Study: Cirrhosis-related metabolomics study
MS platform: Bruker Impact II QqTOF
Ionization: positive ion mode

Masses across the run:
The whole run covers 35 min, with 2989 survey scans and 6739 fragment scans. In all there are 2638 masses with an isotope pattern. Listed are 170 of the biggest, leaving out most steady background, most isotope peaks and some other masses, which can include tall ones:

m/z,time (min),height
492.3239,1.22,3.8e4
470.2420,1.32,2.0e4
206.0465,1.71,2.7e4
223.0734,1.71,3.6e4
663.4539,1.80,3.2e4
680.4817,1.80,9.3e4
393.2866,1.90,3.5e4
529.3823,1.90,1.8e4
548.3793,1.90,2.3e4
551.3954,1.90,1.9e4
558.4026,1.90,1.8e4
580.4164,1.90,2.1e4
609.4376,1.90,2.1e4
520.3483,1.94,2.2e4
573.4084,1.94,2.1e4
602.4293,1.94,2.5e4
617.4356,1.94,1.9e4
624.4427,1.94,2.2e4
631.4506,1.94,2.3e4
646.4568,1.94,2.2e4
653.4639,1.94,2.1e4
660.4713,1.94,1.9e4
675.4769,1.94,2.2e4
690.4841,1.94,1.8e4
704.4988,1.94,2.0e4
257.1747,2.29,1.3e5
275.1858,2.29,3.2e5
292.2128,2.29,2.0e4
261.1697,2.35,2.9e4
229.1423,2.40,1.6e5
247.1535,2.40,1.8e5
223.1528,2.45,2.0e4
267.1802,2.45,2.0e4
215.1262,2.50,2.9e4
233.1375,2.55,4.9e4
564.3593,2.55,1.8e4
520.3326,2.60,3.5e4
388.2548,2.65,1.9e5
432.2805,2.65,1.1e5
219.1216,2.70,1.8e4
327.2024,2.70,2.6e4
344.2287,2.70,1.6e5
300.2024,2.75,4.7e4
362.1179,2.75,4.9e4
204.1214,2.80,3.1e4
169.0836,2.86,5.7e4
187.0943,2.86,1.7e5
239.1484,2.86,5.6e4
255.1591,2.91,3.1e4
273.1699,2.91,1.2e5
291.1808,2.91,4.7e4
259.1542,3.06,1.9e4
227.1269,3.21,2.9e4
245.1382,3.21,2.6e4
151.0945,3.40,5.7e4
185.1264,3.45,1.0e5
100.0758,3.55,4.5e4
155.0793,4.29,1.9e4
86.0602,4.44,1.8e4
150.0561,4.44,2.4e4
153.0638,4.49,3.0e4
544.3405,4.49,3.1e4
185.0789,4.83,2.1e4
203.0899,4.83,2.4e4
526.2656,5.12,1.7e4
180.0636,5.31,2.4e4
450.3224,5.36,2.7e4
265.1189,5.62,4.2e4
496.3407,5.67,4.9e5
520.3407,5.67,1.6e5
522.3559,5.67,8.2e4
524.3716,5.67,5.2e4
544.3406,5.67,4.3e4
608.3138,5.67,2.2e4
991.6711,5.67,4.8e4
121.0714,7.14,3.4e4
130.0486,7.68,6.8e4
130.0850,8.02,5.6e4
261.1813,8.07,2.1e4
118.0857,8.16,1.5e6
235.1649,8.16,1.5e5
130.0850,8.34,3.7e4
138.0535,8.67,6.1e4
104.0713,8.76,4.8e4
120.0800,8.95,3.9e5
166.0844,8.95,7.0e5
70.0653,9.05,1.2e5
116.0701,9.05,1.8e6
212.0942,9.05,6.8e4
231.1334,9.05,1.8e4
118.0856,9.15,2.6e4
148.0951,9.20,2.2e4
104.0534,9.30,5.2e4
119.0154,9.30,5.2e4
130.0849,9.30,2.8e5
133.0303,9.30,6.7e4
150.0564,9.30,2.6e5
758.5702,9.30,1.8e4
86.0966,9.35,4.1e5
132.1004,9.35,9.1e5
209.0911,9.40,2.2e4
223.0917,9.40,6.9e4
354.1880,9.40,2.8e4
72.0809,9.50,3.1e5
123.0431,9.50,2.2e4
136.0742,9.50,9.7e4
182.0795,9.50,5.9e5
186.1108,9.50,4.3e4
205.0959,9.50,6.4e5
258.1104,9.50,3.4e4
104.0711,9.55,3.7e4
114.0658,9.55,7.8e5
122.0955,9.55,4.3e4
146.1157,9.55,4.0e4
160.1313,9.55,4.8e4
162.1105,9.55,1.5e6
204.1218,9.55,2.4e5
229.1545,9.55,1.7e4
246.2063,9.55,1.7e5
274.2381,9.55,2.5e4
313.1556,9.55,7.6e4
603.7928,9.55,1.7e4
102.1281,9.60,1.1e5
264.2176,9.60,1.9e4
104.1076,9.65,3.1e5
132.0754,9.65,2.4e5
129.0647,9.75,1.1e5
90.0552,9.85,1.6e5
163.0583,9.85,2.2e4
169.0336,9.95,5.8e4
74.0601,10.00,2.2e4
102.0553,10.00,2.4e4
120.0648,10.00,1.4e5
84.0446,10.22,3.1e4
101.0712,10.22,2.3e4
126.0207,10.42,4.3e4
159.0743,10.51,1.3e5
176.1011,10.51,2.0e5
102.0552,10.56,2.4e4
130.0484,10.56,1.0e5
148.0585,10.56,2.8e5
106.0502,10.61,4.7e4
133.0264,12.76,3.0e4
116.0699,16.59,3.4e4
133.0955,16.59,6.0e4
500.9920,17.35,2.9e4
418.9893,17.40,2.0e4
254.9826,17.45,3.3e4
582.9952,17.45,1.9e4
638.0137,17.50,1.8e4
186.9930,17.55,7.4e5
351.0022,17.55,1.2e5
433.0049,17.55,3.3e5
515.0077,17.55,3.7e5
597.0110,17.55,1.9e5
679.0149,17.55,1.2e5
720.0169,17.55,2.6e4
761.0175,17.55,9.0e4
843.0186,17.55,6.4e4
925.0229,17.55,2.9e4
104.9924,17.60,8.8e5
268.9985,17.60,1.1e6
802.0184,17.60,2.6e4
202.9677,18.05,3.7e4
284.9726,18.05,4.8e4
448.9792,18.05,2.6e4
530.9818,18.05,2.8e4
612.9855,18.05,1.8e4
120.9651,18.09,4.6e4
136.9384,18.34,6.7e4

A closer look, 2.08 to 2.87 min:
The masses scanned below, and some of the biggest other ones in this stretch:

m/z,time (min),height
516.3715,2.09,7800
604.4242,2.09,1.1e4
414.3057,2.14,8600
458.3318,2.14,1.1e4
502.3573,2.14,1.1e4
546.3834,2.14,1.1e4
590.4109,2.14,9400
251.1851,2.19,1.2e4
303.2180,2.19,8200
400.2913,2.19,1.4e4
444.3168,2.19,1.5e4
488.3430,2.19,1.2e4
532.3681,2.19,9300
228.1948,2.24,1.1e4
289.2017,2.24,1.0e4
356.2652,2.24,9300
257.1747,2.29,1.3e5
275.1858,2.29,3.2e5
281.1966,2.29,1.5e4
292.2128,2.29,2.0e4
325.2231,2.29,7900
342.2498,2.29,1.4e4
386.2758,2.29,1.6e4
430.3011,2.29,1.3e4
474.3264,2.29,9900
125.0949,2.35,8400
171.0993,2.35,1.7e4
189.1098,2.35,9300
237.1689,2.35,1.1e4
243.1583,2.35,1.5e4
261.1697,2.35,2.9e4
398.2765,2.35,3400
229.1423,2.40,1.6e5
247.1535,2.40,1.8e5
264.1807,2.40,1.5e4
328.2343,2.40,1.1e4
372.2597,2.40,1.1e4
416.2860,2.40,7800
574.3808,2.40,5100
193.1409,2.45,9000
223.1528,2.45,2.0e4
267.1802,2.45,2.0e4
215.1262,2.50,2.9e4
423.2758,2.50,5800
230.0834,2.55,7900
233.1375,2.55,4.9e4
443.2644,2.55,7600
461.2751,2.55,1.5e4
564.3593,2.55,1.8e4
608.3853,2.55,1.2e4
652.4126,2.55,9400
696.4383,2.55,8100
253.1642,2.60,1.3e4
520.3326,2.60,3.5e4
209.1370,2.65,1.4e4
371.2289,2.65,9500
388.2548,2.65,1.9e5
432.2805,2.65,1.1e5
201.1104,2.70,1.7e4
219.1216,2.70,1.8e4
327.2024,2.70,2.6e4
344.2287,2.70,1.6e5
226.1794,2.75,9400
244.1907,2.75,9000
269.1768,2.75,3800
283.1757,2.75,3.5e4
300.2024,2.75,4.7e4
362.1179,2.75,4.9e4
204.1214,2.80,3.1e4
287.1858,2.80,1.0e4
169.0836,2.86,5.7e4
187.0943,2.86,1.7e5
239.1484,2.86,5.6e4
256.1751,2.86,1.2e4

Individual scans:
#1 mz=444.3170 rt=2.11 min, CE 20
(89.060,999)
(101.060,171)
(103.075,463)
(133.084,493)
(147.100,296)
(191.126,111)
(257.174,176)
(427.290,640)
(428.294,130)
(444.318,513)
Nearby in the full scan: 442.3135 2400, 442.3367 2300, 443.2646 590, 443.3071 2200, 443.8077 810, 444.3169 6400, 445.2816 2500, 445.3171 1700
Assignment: Ion C20H46NO9+, likely [M+NH4]+ of C20H42O9; structure open. This scan alone may not settle the call. Estimated probability 0.87.
Annotated peaks:
- 89.060: C4H9O2+
- 101.060: C5H9O2+
- 103.075: C5H11O2+
- 133.084: C6H13O3+
- 147.100: C7H15O3+
- 191.126: C9H19O4+
- 427.290: C20H43O9+ (NH3 lost)
- 444.318: C20H46NO9+ (precursor)

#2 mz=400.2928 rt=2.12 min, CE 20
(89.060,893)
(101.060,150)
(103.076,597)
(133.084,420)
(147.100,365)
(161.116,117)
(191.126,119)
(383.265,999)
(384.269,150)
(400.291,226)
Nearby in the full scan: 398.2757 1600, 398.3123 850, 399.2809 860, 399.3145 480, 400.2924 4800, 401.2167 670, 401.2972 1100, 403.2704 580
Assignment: Ion C18H42NO8+, likely [M+NH4]+ of C18H38O8; structure open. Estimated probability 0.84.
Annotated peaks:
- 89.060: C4H9O2+
- 101.060: C5H9O2+
- 103.076: C5H11O2+
- 133.084: C6H13O3+
- 147.100: C7H15O3+
- 161.116: C8H17O3+
- 191.126: C9H19O4+
- 383.265: C18H39O8+ (NH3 lost)
- 400.291: C18H42NO8+ (precursor)

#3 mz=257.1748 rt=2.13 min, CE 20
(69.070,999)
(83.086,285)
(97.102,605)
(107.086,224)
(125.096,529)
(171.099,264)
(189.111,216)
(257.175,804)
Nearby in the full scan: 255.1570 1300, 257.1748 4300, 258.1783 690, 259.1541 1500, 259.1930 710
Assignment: Ion C14H25O4+, likely [M+H]+ of C14H24O4; structure open. Estimated probability 0.84.
Annotated peaks:
- 69.070: C5H9+
- 83.086: C6H11+
- 97.102: C7H13+
- 107.086: C8H11+
- 125.096: C8H13O+
- 189.111: C9H17O4+ (C5H8 lost)
- 257.175: C14H25O4+ (precursor)
Chance of each structure for C14H24O4 [M+H]+:
- 1,7-dioxacyclohexadecane-8,16-dione, O=C1CCCCCCCC(=O)OCCCCCO1 0.30
- 3,3-dimethyl-1,5-dioxacyclotetradecane-6,14-dione, CC1(C)COC(=O)CCCCCCCC(=O)OC1 0.24
- something else 0.46

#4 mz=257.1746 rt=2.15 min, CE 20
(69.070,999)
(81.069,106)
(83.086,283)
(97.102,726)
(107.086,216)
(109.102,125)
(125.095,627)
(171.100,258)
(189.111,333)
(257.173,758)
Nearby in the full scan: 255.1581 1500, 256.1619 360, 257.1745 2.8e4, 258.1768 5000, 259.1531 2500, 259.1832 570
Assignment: Ion C14H25O4+, likely [M+H]+ of C14H24O4; structure open. Estimated probability 0.85.
Annotated peaks:
- 69.070: C5H9+
- 81.069: C6H9+
- 83.086: C6H11+
- 97.102: C7H13+
- 107.086: C8H11+
- 109.102: C8H13+
- 125.095: C8H13O+
- 171.100: C9H15O3+ (C5H10O lost)
- 189.111: C9H17O4+ (C5H8 lost)
- 257.173: C14H25O4+ (precursor)
Chance of each structure for C14H24O4 [M+H]+:
- 1,7-dioxacyclohexadecane-8,16-dione, O=C1CCCCCCCC(=O)OCCCCCO1 0.30
- 3,3-dimethyl-1,5-dioxacyclotetradecane-6,14-dione, CC1(C)COC(=O)CCCCCCCC(=O)OC1 0.24
- something else 0.46

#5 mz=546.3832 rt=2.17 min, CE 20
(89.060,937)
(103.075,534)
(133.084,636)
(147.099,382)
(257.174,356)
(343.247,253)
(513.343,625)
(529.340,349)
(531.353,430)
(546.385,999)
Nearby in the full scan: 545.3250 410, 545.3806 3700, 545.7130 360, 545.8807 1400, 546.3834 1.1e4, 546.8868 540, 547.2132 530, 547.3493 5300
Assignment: Ion C25H56NO11+, likely [M+NH4]+ of C25H52O11; structure open. Estimated probability 0.90. Likely class: Organooxygen compounds. This scan alone may not settle the call.
Annotated peaks:
- 89.060: C4H9O2+
- 103.075: C5H11O2+
- 133.084: C6H13O3+
- 257.174: C14H25O4+
- 546.385: C25H56NO11+ (precursor)

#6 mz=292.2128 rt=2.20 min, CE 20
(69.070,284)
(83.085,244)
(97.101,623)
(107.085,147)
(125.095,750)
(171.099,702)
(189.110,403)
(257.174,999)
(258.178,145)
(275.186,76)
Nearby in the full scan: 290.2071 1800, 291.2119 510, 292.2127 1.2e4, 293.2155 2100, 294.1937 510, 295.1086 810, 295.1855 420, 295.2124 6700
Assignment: Tentatively neopentyl glycol azelate, CC(C)(CO)COC(=O)CCCCCCCC(=O)O (C14H26O5, [M+NH4]+). Estimated probability 0.54.
Annotated peaks:
- 69.070: C5H9+
- 83.085: C6H11+
- 97.101: C7H13+
- 107.085: C8H11+
- 125.095: C8H13O+
- 189.110: C9H17O4+
- 257.174: C14H25O4+ (H2O + NH3 lost)
- 275.186: C14H27O5+ (NH3 lost)
Chance of each structure for C14H26O5 [M+NH4]+:
- neopentyl glycol azelate, CC(C)(CO)COC(=O)CCCCCCCC(=O)O 0.54
- 9-(5-hydroxypentoxy)-9-oxononanoic acid, O=C(O)CCCCCCCC(=O)OCCCCCO 0.04
- something else 0.42

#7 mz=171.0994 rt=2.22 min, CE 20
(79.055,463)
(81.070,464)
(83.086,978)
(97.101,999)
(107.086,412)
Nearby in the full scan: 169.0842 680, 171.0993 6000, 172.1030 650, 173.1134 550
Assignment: Comes out with scan 4, whose fragments include this mass, so it may be a piece broken off in the ion source. Without that clue: Ion formula probably C9H15O3+. Estimated probability 0.83.
Annotated peaks:
- 79.055: C6H7+ (C3H8O3 lost)
- 81.070: C6H9+ (C3H6O3 lost)
- 83.086: C6H11+ (C3H4O3 lost)
- 97.101: C7H13+ (C2H2O3 lost)
- 107.086: C8H11+ (CH2O2 + H2O lost)
Chance of each structure for C9H16O4 [M+H-H2O]+:
- Azelaic acid, O=C(O)CCCCCCCC(=O)O 0.27
- something else 0.73

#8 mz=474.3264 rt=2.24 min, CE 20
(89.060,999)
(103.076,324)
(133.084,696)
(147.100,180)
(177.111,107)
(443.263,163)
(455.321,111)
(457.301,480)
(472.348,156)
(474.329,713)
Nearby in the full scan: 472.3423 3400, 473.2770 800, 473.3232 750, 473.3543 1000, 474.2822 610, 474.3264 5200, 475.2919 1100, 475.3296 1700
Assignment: Ion C21H48NO10+, likely [M+NH4]+ of C21H44O10; structure open. Estimated probability 0.89. Likely class: Organooxygen compounds.
Annotated peaks:
- 89.060: C4H9O2+
- 103.076: C5H11O2+
- 133.084: C6H13O3+
- 147.100: C7H15O3+
- 177.111: C8H17O4+
- 457.301: C21H45O10+ (NH3 lost)
- 474.329: C21H48NO10+ (precursor)

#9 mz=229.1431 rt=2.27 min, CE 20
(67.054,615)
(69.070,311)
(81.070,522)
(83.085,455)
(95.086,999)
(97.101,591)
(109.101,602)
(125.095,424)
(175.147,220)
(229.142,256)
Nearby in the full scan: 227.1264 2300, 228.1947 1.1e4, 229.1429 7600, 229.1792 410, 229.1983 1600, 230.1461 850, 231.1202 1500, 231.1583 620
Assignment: The ion is C12H21O4+. This scan alone may not settle the call. Estimated probability 0.96.
Annotated peaks:
- 67.054: C5H7+
- 69.070: C5H9+
- 81.070: C6H9+
- 83.085: C6H11+
- 95.086: C7H11+
- 97.101: C7H13+
- 109.101: C8H13+
- 125.095: C8H13O+
- 229.142: C12H21O4+ (precursor)
Chance of each structure for C12H20O4 [M+H]+:
- 2-methyl-1,4-dioxacyclotridecane-5,13-dione, CC1COC(=O)CCCCCCCC(=O)O1 0.10
- 1,5-dioxacyclotetradecane-6,14-dione, O=C1CCCCCCCC(=O)OCCCO1 0.10
- something else 0.80

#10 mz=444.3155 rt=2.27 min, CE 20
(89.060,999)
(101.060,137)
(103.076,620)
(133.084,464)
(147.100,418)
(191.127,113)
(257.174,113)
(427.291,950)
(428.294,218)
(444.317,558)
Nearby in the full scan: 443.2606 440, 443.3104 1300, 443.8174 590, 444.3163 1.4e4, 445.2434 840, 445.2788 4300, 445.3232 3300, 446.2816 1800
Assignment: Ion C20H46NO9+, likely [M+NH4]+ of C20H42O9; structure open. Estimated probability 0.87. Likely class: Organooxygen compounds. This scan alone may not settle the call.
Annotated peaks:
- 89.060: C4H9O2+
- 101.060: C5H9O2+
- 103.076: C5H11O2+
- 133.084: C6H13O3+
- 147.100: C7H15O3+
- 191.127: C9H19O4+
- 427.291: C20H43O9+ (NH3 lost)
- 444.317: C20H46NO9+ (precursor)

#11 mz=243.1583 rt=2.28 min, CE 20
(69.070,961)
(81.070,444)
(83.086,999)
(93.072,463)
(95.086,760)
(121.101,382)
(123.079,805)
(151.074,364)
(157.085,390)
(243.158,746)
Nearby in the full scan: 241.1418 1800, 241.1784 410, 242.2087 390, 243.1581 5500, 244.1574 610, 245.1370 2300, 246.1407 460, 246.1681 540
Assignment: Ion formula probably C13H23O4+. This scan alone may not settle the call. Estimated probability 0.73.
Annotated peaks:
- 69.070: C5H9+
- 81.070: C6H9+
- 83.086: C6H11+
- 93.072: C7H9+
- 95.086: C7H11+
- 121.101: C9H13+
- 123.079: C8H11O+
- 157.085: C8H13O3+ (C5H10O lost)
- 243.158: C13H23O4+ (precursor)

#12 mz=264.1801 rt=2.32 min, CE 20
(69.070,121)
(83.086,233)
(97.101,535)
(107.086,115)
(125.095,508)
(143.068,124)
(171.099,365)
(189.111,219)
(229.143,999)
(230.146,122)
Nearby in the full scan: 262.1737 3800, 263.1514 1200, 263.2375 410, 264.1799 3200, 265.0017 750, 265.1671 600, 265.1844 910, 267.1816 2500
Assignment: Tentatively 9-(3-hydroxypropoxy)-9-oxononanoic acid, O=C(O)CCCCCCCC(=O)OCCCO or a related isomer (C12H22O5, [M+NH4]+). Estimated probability 0.52.
Annotated peaks:
- 69.070: C5H9+
- 83.086: C6H11+
- 97.101: C7H13+
- 107.086: C8H11+
- 125.095: C8H13O+
- 143.068: C7H11O3+
- 171.099: C9H15O3+
- 189.111: C9H17O4+ (C3H9NO lost)
- 229.143: C12H21O4+ (H2O + NH3 lost)
Chance of each structure for C12H22O5 [M+NH4]+:
- 9-(3-hydroxypropoxy)-9-oxononanoic acid, O=C(O)CCCCCCCC(=O)OCCCO 0.31
- 9-(2-hydroxypropoxy)-9-oxononanoic acid, CC(O)COC(=O)CCCCCCCC(=O)O 0.19
- something else 0.50

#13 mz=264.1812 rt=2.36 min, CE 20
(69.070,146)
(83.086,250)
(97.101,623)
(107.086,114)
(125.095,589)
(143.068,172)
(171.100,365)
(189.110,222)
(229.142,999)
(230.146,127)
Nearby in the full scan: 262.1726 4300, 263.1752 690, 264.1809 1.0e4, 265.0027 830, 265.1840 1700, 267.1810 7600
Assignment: Tentatively 9-(3-hydroxypropoxy)-9-oxononanoic acid, O=C(O)CCCCCCCC(=O)OCCCO or a related isomer (C12H22O5, [M+NH4]+). Estimated probability 0.52.
Annotated peaks:
- 69.070: C5H9+
- 83.086: C6H11+
- 97.101: C7H13+
- 107.086: C8H11+
- 125.095: C8H13O+
- 171.100: C9H15O3+
- 189.110: C9H17O4+ (C3H9NO lost)
- 229.142: C12H21O4+ (H2O + NH3 lost)
Chance of each structure for C12H22O5 [M+NH4]+:
- 9-(3-hydroxypropoxy)-9-oxononanoic acid, O=C(O)CCCCCCCC(=O)OCCCO 0.31
- 9-(2-hydroxypropoxy)-9-oxononanoic acid, CC(O)COC(=O)CCCCCCCC(=O)O 0.19
- something else 0.50

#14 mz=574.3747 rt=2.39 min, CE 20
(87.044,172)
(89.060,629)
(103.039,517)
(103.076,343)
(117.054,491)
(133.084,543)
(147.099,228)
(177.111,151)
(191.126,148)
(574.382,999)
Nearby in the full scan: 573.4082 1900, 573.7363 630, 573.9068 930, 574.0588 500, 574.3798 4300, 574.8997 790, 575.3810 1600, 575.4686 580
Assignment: Ion C26H56NO12+, likely [M+NH4]+ of C26H52O12; structure open. This scan alone may not settle the call. Estimated probability 0.91.
Annotated peaks:
- 87.044: C4H7O2+
- 89.060: C4H9O2+
- 103.039: C4H7O3+
- 103.076: C5H11O2+
- 117.054: C5H9O3+
- 133.084: C6H13O3+
- 177.111: C8H17O4+
- 191.126: C9H19O4+
- 574.382: C26H56NO12+ (precursor)
Chance of each structure for C26H52O12 [M+NH4]+:
- COCCOCCOCCOCCOCCOCCOCCOCCOCCOCCC(=O)OC(C)(C)C 0.06
- CCOCCOCCOCCOCCOCCOCCOCCOCCOCCOCC(=O)OC(C)(C)C 0.04
- CCCCOCCOCCOCCOCCOCCOCCOCCOCCOCCOCCC(=O)OC 0.03
- something else 0.87

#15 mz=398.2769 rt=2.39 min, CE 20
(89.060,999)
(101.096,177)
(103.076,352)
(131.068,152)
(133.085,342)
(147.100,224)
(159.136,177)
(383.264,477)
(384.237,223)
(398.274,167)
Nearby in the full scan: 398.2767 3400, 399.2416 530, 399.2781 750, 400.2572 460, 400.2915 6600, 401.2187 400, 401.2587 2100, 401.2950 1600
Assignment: Ion formula probably C18H40NO8+. This ion alone may not settle the call. Estimated probability 0.70.
Annotated peaks:
- 89.060: C4H9O2+
- 101.096: C6H13O+
- 103.076: C5H11O2+
- 133.085: C6H13O3+
- 147.100: C7H15O3+
- 398.274: C18H40NO8+ (precursor)

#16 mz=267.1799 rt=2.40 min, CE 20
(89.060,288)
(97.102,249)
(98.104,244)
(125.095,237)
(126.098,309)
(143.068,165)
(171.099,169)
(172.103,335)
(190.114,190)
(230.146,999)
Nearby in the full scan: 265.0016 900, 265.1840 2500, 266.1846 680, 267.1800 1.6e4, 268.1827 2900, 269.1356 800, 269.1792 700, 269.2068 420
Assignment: Ion formula probably C12H27O6+. This scan alone may not settle the call. Much of the strong signal is not assigned to this ion.

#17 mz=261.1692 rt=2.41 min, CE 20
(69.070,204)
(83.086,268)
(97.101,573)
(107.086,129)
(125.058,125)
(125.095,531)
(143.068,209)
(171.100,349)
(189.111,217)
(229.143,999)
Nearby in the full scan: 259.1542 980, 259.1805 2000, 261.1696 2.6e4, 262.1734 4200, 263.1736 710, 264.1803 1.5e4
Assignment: Ion C13H25O5+, likely [M+H]+ of C13H24O5; structure open. Estimated probability 0.90.
Annotated peaks:
- 69.070: C5H9+
- 83.086: C6H11+
- 97.101: C7H13+
- 107.086: C8H11+
- 125.058: C7H9O2+
- 125.095: C8H13O+
- 143.068: C7H11O3+
- 171.100: C9H15O3+ (C4H10O2 lost)
- 189.111: C9H17O4+ (C4H8O lost)
- 229.143: C12H21O4+ (CH4O lost)
Chance of each structure for C13H24O5 [M+H]+:
- 9-(4-hydroxybutoxy)-9-oxononanoic acid, O=C(O)CCCCCCCC(=O)OCCCCO 0.19
- COCCCOC(=O)CCCCCCCC(=O)O (in silico) 0.11
- 9-(3-hydroxybutoxy)-9-oxononanoic acid, CC(O)CCOC(=O)CCCCCCCC(=O)O 0.04
- something else 0.66

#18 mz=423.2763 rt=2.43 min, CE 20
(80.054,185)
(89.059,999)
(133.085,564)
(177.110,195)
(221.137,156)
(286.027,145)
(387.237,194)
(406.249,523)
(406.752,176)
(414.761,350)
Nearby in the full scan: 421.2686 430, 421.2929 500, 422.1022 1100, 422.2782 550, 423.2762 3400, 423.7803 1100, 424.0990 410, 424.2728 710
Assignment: Likely multiply charged ion. This ion alone may not settle the call. Estimated probability 0.90.

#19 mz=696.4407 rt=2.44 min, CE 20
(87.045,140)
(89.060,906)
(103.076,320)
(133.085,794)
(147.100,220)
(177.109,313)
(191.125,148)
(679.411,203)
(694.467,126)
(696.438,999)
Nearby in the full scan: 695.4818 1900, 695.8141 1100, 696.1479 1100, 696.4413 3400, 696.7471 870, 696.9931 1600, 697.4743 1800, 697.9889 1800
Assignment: [M+NH4]+ of C30H62O16, probably HO-PEG15-OH, OCCOCCOCCOCCOCCOCCOCCOCCOCCOCCOCCOCCOCCOCCOCCO. Estimated probability 0.85. Likely class: Organooxygen compounds. The spectrum may be mixed.
Annotated peaks:
- 87.045: C4H7O2+
- 89.060: C4H9O2+ from *CCOCCO
- 103.076: C5H11O2+
- 133.085: C6H13O3+ from *CCOCCOCCO
- 147.100: C7H15O3+
- 679.411: C30H63O16+ (NH3 lost)
- 696.438: C30H66NO16+ (precursor)
Chance of each structure for C30H62O16 [M+NH4]+:
- HO-PEG15-OH, OCCOCCOCCOCCOCCOCCOCCOCCOCCOCCOCCOCCOCCOCCOCCO 0.85
- something else 0.15

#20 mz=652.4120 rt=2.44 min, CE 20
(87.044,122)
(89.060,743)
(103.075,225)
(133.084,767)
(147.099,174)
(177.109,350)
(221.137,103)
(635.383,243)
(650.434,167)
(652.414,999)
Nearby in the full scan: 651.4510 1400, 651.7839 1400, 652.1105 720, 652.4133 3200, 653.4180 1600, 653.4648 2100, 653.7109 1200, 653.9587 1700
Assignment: [M+NH4]+ of C28H58O15, probably HO-PEG14-OH, OCCOCCOCCOCCOCCOCCOCCOCCOCCOCCOCCOCCOCCOCCO. Estimated probability 0.81. Likely class: Organooxygen compounds. The spectrum may be mixed.
Annotated peaks:
- 87.044: C4H7O2+
- 89.060: C4H9O2+ from *CCOCCO
- 103.075: C5H11O2+
- 133.084: C6H13O3+ from *CCOCCOCCO
- 221.137: C10H21O5+ from *CCOCCOCCOCCOCCO
- 635.383: C28H59O15+ (NH3 lost)
- 652.414: C28H62NO15+ (precursor)
Chance of each structure for C28H58O15 [M+NH4]+:
- HO-PEG14-OH, OCCOCCOCCOCCOCCOCCOCCOCCOCCOCCOCCOCCOCCOCCO 0.81
- something else 0.19

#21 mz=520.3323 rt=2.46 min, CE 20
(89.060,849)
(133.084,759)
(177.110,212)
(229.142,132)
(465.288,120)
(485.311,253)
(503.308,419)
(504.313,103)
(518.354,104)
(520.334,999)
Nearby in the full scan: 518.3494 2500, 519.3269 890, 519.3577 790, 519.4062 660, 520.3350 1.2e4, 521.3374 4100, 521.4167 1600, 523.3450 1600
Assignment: [M+NH4]+ of C22H46O12, probably undecaethylene glycol, OCCOCCOCCOCCOCCOCCOCCOCCOCCOCCOCCO. Estimated probability 0.89. Likely class: Organooxygen compounds.
Annotated peaks:
- 89.060: C4H9O2+ from *CCOCCO
- 133.084: C6H13O3+ from *CCOCCOCCO
- 177.110: C8H17O4+ from *CCOCCOCCOCCO
- 229.142: C12H21O4+
- 503.308: C22H47O12+ (NH3 lost)
- 520.334: C22H50NO12+ (precursor)
Chance of each structure for C22H46O12 [M+NH4]+:
- undecaethylene glycol, OCCOCCOCCOCCOCCOCCOCCOCCOCCOCCOCCO 0.89
- something else 0.11

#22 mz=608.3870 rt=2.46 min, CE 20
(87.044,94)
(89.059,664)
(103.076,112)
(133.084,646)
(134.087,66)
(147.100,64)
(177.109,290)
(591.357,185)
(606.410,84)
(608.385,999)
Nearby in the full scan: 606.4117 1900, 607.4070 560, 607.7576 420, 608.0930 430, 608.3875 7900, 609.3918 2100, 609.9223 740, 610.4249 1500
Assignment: [M+NH4]+ of C26H54O14, probably HO-PEG13-OH, OCCOCCOCCOCCOCCOCCOCCOCCOCCOCCOCCOCCOCCO. Estimated probability 0.82. Likely class: Organooxygen compounds.
Annotated peaks:
- 87.044: C4H7O2+
- 89.059: C4H9O2+ from *CCOCCO
- 103.076: C5H11O2+
- 133.084: C6H13O3+ from *CCOCCOCCO
- 147.100: C7H15O3+
- 591.357: C26H55O14+ (NH3 lost)
- 608.385: C26H58NO14+ (precursor)
Chance of each structure for C26H54O14 [M+NH4]+:
- HO-PEG13-OH, OCCOCCOCCOCCOCCOCCOCCOCCOCCOCCOCCOCCOCCO 0.82
- something else 0.18

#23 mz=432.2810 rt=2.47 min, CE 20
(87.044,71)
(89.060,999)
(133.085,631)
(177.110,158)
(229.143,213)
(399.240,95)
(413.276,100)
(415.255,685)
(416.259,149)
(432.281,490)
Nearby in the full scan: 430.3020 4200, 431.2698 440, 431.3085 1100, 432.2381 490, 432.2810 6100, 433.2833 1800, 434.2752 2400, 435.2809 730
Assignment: [M+NH4]+ of C18H38O10, probably Nonaethylene glycol, OCCOCCOCCOCCOCCOCCOCCOCCOCCO. Estimated probability 0.84. Likely class: Organooxygen compounds.
Annotated peaks:
- 87.044: C4H7O2+
- 89.060: C4H9O2+ from *CCOCCO
- 133.085: C6H13O3+ from *CCOCCOCCO
- 229.143: C12H21O4+
- 415.255: C18H39O10+ (NH3 lost)
- 432.281: C18H42NO10+ (precursor)
Chance of each structure for C18H38O10 [M+NH4]+:
- Nonaethylene glycol, OCCOCCOCCOCCOCCOCCOCCOCCOCCO 0.84
- something else 0.16

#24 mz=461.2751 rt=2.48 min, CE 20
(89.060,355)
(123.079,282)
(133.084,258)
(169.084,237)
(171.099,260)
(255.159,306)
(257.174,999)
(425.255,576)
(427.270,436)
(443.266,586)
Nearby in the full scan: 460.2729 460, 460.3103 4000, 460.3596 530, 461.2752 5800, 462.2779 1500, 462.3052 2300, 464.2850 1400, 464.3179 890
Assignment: Ion formula probably C23H41O9+. Estimated probability 0.69.
Annotated peaks:
- 89.060: C4H9O2+
- 123.079: C8H11O+
- 133.084: C6H13O3+
- 169.084: C9H13O3+
- 171.099: C9H15O3+
- 255.159: C14H23O4+
- 257.174: C14H25O4+
- 425.255: C23H37O7+ (2 H2O lost)
- 443.266: C23H39O8+ (H2O lost)

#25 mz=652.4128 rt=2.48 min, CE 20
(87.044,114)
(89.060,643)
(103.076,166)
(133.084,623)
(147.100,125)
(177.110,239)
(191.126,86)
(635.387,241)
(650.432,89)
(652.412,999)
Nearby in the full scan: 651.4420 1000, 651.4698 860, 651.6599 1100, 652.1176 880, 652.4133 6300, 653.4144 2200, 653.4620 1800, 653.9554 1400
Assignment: [M+NH4]+ of C28H58O15, probably HO-PEG14-OH, OCCOCCOCCOCCOCCOCCOCCOCCOCCOCCOCCOCCOCCOCCO. Estimated probability 0.82. Likely class: Organooxygen compounds.
Annotated peaks:
- 87.044: C4H7O2+
- 89.060: C4H9O2+ from *CCOCCO
- 103.076: C5H11O2+
- 133.084: C6H13O3+ from *CCOCCOCCO
- 147.100: C7H15O3+
- 177.110: C8H17O4+ from *CCOCCOCCOCCO
- 191.126: C9H19O4+
- 635.387: C28H59O15+ (NH3 lost)
- 652.412: C28H62NO15+ (precursor)
Chance of each structure for C28H58O15 [M+NH4]+:
- HO-PEG14-OH, OCCOCCOCCOCCOCCOCCOCCOCCOCCOCCOCCOCCOCCOCCO 0.82
- something else 0.18

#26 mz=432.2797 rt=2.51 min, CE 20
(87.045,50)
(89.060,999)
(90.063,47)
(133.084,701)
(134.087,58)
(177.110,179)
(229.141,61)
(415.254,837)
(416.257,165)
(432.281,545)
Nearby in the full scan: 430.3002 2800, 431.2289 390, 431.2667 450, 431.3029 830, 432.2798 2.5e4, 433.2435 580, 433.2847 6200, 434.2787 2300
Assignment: [M+NH4]+ of C18H38O10, probably Nonaethylene glycol, OCCOCCOCCOCCOCCOCCOCCOCCOCCO. Estimated probability 0.86. Likely class: Organooxygen compounds.
Annotated peaks:
- 87.045: C4H7O2+
- 89.060: C4H9O2+ from *CCOCCO
- 133.084: C6H13O3+ from *CCOCCOCCO
- 177.110: C8H17O4+ from *CCOCCOCCOCCO
- 229.141: C12H21O4+
- 415.254: C18H39O10+ (NH3 lost)
- 432.281: C18H42NO10+ (precursor)
Chance of each structure for C18H38O10 [M+NH4]+:
- Nonaethylene glycol, OCCOCCOCCOCCOCCOCCOCCOCCOCCO 0.86
- something else 0.14

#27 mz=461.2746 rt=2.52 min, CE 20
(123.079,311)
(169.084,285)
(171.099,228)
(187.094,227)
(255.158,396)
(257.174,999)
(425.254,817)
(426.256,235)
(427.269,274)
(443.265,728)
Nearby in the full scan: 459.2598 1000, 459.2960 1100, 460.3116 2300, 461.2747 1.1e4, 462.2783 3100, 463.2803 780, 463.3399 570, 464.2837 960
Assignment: Ion formula probably C23H41O9+. Estimated probability 0.69.
Annotated peaks:
- 123.079: C8H11O+
- 169.084: C9H13O3+
- 187.094: C9H15O4+
- 255.158: C14H23O4+
- 257.174: C14H25O4+
- 425.254: C23H37O7+ (2 H2O lost)
- 443.265: C23H39O8+ (H2O lost)

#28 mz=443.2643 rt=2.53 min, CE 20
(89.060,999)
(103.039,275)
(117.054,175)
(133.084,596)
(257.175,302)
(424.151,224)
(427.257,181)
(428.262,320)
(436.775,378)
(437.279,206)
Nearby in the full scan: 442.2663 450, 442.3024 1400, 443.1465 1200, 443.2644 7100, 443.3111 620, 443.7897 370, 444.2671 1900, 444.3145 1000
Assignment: Comes out with scan 24, whose fragments include this mass, so it may be a piece formed before the scan. Going by this scan only: Ion formula probably C23H39O8+. This spectrum alone may not be enough to confirm it. Estimated probability 0.69.
Annotated peaks:
- 89.060: C4H9O2+
- 103.039: C4H7O3+
- 117.054: C5H9O3+
- 133.084: C6H13O3+
- 257.175: C14H25O4+

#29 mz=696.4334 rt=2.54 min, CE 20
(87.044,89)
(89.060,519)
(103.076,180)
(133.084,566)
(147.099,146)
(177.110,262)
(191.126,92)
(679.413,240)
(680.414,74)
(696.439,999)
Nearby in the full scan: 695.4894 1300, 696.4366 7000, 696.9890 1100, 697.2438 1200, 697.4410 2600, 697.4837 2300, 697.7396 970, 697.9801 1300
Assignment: [M+NH4]+ of C30H62O16, probably HO-PEG15-OH, OCCOCCOCCOCCOCCOCCOCCOCCOCCOCCOCCOCCOCCOCCOCCO. Estimated probability 0.72. Likely class: Organooxygen compounds.
Annotated peaks:
- 87.044: C4H7O2+
- 89.060: C4H9O2+ from *CCOCCO
- 103.076: C5H11O2+
- 133.084: C6H13O3+ from *CCOCCOCCO
- 177.110: C8H17O4+ from *CCOCCOCCOCCO
- 191.126: C9H19O4+
- 679.413: C30H63O16+ (NH3 lost)
- 696.439: C30H66NO16+ (precursor)
Chance of each structure for C30H62O16 [M+NH4]+:
- HO-PEG15-OH, OCCOCCOCCOCCOCCOCCOCCOCCOCCOCCOCCOCCOCCOCCOCCO 0.72
- something else 0.28

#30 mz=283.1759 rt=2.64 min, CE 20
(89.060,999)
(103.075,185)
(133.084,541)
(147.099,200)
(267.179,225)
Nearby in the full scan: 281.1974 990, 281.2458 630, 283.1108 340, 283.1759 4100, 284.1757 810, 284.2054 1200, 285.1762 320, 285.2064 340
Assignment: [M+H]+ of C12H26O7, probably Hexaethylene glycol, OCCOCCOCCOCCOCCOCCO. Estimated probability 0.74. Likely class: Organooxygen compounds.
Annotated peaks:
- 89.060: C4H9O2+ from *CCOCCO
- 103.075: C5H11O2+
Chance of each structure for C12H26O7 [M+H]+:
- Hexaethylene glycol, OCCOCCOCCOCCOCCOCCO 0.74
- COCCOCCOCCOCCOCCOCO 0.12
- something else 0.14

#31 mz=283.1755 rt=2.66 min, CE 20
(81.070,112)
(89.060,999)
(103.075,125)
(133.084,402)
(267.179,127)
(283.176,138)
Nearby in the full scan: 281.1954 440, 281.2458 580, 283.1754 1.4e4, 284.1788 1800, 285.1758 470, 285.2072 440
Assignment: [M+H]+ of C12H26O7, probably Hexaethylene glycol, OCCOCCOCCOCCOCCOCCO. Estimated probability 0.74. Likely class: Organooxygen compounds.
Annotated peaks:
- 81.070: C6H9+
- 89.060: C4H9O2+ from *CCOCCO
- 103.075: C5H11O2+
- 133.084: C6H13O3+ from *CCOCCOCCO
- 283.176: C12H27O7+ (precursor)
Chance of each structure for C12H26O7 [M+H]+:
- Hexaethylene glycol, OCCOCCOCCOCCOCCOCCO 0.74
- COCCOCCOCCOCCOCCOCO 0.12
- something else 0.14

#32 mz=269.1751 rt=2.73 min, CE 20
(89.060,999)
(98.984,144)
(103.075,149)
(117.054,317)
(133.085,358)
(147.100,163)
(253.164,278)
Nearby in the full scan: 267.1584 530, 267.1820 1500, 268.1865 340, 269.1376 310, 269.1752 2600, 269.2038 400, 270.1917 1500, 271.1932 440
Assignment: The ion is C15H25O4+. This ion alone may not settle the call. Estimated probability 0.93.
Annotated peaks:
- 103.075: C5H11O2+
- 117.054: C5H9O3+
- 147.100: C7H15O3+

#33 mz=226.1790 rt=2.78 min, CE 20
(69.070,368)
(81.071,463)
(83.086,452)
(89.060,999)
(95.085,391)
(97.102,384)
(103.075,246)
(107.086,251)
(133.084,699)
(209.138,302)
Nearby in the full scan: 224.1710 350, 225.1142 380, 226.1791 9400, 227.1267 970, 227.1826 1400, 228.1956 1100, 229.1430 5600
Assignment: Ion formula probably C13H24NO2+. Estimated probability 0.69.
Annotated peaks:
- 69.070: C5H9+
- 81.071: C6H9+
- 83.086: C6H11+
- 95.085: C7H11+
- 97.102: C7H13+
- 103.075: C5H11O2+
- 107.086: C8H11+

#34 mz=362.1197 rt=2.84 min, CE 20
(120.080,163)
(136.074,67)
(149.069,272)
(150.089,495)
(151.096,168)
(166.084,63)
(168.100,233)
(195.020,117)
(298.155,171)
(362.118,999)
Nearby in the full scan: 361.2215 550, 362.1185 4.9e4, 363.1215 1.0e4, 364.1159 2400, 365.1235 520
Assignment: Omeprazole sulfone, COc1ccc2nc(S(=O)(=O)Cc3ncc(C)c(OC)c3C)[nH]c2c1; C17H19N3O4S, [M+H]+. No standard was run. Estimated probability 0.95.
Annotated peaks:
- 120.080: C8H10N+
- 136.074: C8H10NO+ from *c1ncc(C)c(OC)c1C
- 149.069: C8H9N2O+ from *c1nc2ccc(OC)cc2[nH]1
- 150.089: C9H12NO+ from *Cc1ncc(C)c(OC)c1C
- 166.084: C4H12N3O4+
- 168.100: C9H14NO2+
- 298.155: C17H20N3O2+ (O2S lost)
- 362.118: C17H20N3O4S+ (precursor)
Chance of each structure for C17H19N3O4S [M+H]+:
- Omeprazole sulfone, COc1ccc2nc(S(=O)(=O)Cc3ncc(C)c(OC)c3C)[nH]c2c1 0.95
- something else 0.05

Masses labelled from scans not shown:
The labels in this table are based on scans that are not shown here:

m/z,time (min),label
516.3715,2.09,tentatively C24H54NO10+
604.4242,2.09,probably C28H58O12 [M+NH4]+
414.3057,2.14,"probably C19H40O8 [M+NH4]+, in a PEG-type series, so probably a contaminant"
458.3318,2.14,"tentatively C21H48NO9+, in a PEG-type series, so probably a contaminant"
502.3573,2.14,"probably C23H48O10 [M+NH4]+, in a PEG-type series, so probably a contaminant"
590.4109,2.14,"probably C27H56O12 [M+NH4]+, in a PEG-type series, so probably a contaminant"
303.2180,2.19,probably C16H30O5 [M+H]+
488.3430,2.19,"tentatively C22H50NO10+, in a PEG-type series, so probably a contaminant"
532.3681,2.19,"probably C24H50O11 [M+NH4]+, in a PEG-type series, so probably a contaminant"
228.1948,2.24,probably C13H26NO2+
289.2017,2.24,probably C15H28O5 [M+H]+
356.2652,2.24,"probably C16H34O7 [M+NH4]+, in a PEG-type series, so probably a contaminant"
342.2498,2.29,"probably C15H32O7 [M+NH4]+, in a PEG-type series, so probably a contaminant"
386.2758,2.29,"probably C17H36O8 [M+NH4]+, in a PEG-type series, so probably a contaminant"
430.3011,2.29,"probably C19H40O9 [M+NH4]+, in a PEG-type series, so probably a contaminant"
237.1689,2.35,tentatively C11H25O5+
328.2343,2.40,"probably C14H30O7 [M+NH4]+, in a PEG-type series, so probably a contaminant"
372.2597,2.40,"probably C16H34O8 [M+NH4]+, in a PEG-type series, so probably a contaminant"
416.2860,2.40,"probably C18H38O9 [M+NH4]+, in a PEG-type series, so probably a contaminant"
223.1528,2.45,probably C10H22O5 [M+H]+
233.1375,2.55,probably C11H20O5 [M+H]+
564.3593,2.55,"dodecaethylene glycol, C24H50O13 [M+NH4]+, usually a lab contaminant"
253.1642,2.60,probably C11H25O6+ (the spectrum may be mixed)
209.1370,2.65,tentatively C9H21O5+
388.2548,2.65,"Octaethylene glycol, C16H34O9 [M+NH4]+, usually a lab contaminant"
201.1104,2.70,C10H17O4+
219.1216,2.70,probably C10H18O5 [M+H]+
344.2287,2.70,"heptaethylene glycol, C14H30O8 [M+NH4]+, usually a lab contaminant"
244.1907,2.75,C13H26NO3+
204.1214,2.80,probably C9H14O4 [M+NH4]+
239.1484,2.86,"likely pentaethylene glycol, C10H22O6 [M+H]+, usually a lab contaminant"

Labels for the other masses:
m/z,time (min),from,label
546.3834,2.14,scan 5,"probably C25H52O11 [M+NH4]+, in a PEG-type series, so probably a contaminant"
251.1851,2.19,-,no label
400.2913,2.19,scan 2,"probably C18H38O8 [M+NH4]+, in a PEG-type series, so probably a contaminant"
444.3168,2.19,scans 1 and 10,"probably C20H42O9 [M+NH4]+, in a PEG-type series, so probably a contaminant"
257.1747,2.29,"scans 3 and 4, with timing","probably [M+H-H2O]+ of the molecule that gives 292.2128 (tentatively neopentyl glycol azelate), usually a lab contaminant"
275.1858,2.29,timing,"probably [M+H]+ of the molecule that gives 292.2128 (tentatively neopentyl glycol azelate), usually a lab contaminant"
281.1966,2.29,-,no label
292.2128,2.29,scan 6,"tentatively neopentyl glycol azelate, C14H26O5 [M+NH4]+, usually a lab contaminant"
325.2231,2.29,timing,"probably [M+H]+ of the molecule that gives 342.2498 (C15H32O7), in a PEG-type series, so probably a contaminant"
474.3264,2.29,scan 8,"probably C21H44O10 [M+NH4]+, in a PEG-type series, so probably a contaminant"
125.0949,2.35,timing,"probably an in-source fragment of the molecule that gives 292.2128 (tentatively neopentyl glycol azelate), usually a lab contaminant"
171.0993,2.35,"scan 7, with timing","C9H15O3+, probably an in-source fragment of the molecule that gives 264.1807 (tentatively 9-(3-hydroxypropoxy)-9-oxononanoic acid or an isomer), usually a lab contaminant"
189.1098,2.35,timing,"probably an in-source fragment of the molecule that gives 292.2128 (tentatively neopentyl glycol azelate), usually a lab contaminant"
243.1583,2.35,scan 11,tentatively C13H23O4+
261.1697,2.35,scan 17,probably C13H24O5 [M+H]+
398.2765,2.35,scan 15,"tentatively C18H40NO8+, in a PEG-type series, so probably a contaminant"
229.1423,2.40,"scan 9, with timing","probably [M+H-H2O]+ of the molecule that gives 264.1807 (tentatively 9-(3-hydroxypropoxy)-9-oxononanoic acid or an isomer), usually a lab contaminant"
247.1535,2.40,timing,"probably [M+H]+ of the molecule that gives 264.1807 (tentatively 9-(3-hydroxypropoxy)-9-oxononanoic acid or an isomer), usually a lab contaminant"
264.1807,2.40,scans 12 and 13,"tentatively 9-(3-hydroxypropoxy)-9-oxononanoic acid or an isomer, C12H22O5 [M+NH4]+, usually a lab contaminant"
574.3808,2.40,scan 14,"probably C26H52O12 [M+NH4]+, in a PEG-type series, so probably a contaminant"
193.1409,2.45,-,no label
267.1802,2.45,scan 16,tentatively C12H27O6+ (the spectrum may be mixed)
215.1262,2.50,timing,probably [M+H-H2O]+ of the molecule that gives 233.1375 (C11H20O5)
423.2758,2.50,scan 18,probably a multiply charged ion
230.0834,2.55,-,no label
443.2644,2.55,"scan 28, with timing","C23H39O8+, probably an in-source fragment of the molecule that gives 461.2751 (tentatively C23H41O9+)"
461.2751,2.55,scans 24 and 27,tentatively C23H41O9+
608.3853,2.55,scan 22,"likely HO-PEG13-OH, C26H54O14 [M+NH4]+, usually a lab contaminant"
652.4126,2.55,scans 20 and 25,"likely HO-PEG14-OH, C28H58O15 [M+NH4]+ (the spectrum may be mixed), usually a lab contaminant"
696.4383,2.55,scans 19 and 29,"likely HO-PEG15-OH, C30H62O16 [M+NH4]+ (the spectrum may be mixed), usually a lab contaminant"
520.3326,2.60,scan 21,"likely undecaethylene glycol, C22H46O12 [M+NH4]+, usually a lab contaminant"
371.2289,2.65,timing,"probably [M+H]+ of the molecule that gives 388.2548 (Octaethylene glycol), usually a lab contaminant"
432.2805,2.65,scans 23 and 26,"likely Nonaethylene glycol, C18H38O10 [M+NH4]+, usually a lab contaminant"
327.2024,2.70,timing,"probably [M+H]+ of the molecule that gives 344.2287 (heptaethylene glycol), usually a lab contaminant"
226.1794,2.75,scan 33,tentatively C13H24NO2+
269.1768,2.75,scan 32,probably C15H25O4+
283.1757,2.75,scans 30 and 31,"likely Hexaethylene glycol, C12H26O7 [M+H]+, usually a lab contaminant"
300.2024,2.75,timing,"probably [M+NH4]+ of the molecule that gives 283.1757 (likely Hexaethylene glycol), usually a lab contaminant"
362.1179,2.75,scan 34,"Omeprazole sulfone, C17H19N3O4S [M+H]+"
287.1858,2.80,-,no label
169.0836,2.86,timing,probably [M+H-H2O]+ of the molecule that gives 204.1214 (C9H14O4)
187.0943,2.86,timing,probably [M+H]+ of the molecule that gives 204.1214 (C9H14O4)
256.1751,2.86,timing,"probably [M+NH4]+ of the molecule that gives 239.1484 (likely pentaethylene glycol), usually a lab contaminant"

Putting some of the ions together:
- At 2.29 min, 5 masses probably come from one molecule, tentatively neopentyl glycol azelate (C14H26O5), usually a lab contaminant: 292.2128 [M+NH4]+, 275.1858 [M+H]+, 257.1747 [M+H-H2O]+, 125.0949 fragment and 189.1098 fragment.
- At 2.29 min, 2 masses probably come from one molecule, C15H32O7, in a PEG-type series, so probably a contaminant: 342.2498 [M+NH4]+ and 325.2231 [M+H]+.
- At 2.40 min, 4 masses probably come from one molecule, tentatively 9-(3-hydroxypropoxy)-9-oxononanoic acid or an isomer (C12H22O5), usually a lab contaminant: 264.1807 [M+NH4]+, 247.1535 [M+H]+, 229.1423 [M+H-H2O]+ and 171.0993 fragment.
- At 2.55 min, 2 masses probably come from one molecule, C11H20O5: 233.1375 [M+H]+ and 215.1262 [M+H-H2O]+.
- At 2.65 min, 2 masses probably come from one molecule, Octaethylene glycol (C16H34O9), usually a lab contaminant: 388.2548 [M+NH4]+ and 371.2289 [M+H]+.
- At 2.70 min, 2 masses probably come from one molecule, heptaethylene glycol (C14H30O8), usually a lab contaminant: 344.2287 [M+NH4]+ and 327.2024 [M+H]+.
- At 2.75 min, 2 masses probably come from one molecule, likely Hexaethylene glycol (C12H26O7), usually a lab contaminant: 283.1757 [M+H]+ and 300.2024 [M+NH4]+.
- At 2.80 min, 3 masses probably come from one molecule, C9H14O4: 204.1214 [M+NH4]+, 187.0943 [M+H]+ and 169.0836 [M+H-H2O]+.
- At 2.86 min, 2 masses probably come from one molecule, likely pentaethylene glycol (C10H22O6), usually a lab contaminant: 239.1484 [M+H]+ and 256.1751 [M+NH4]+.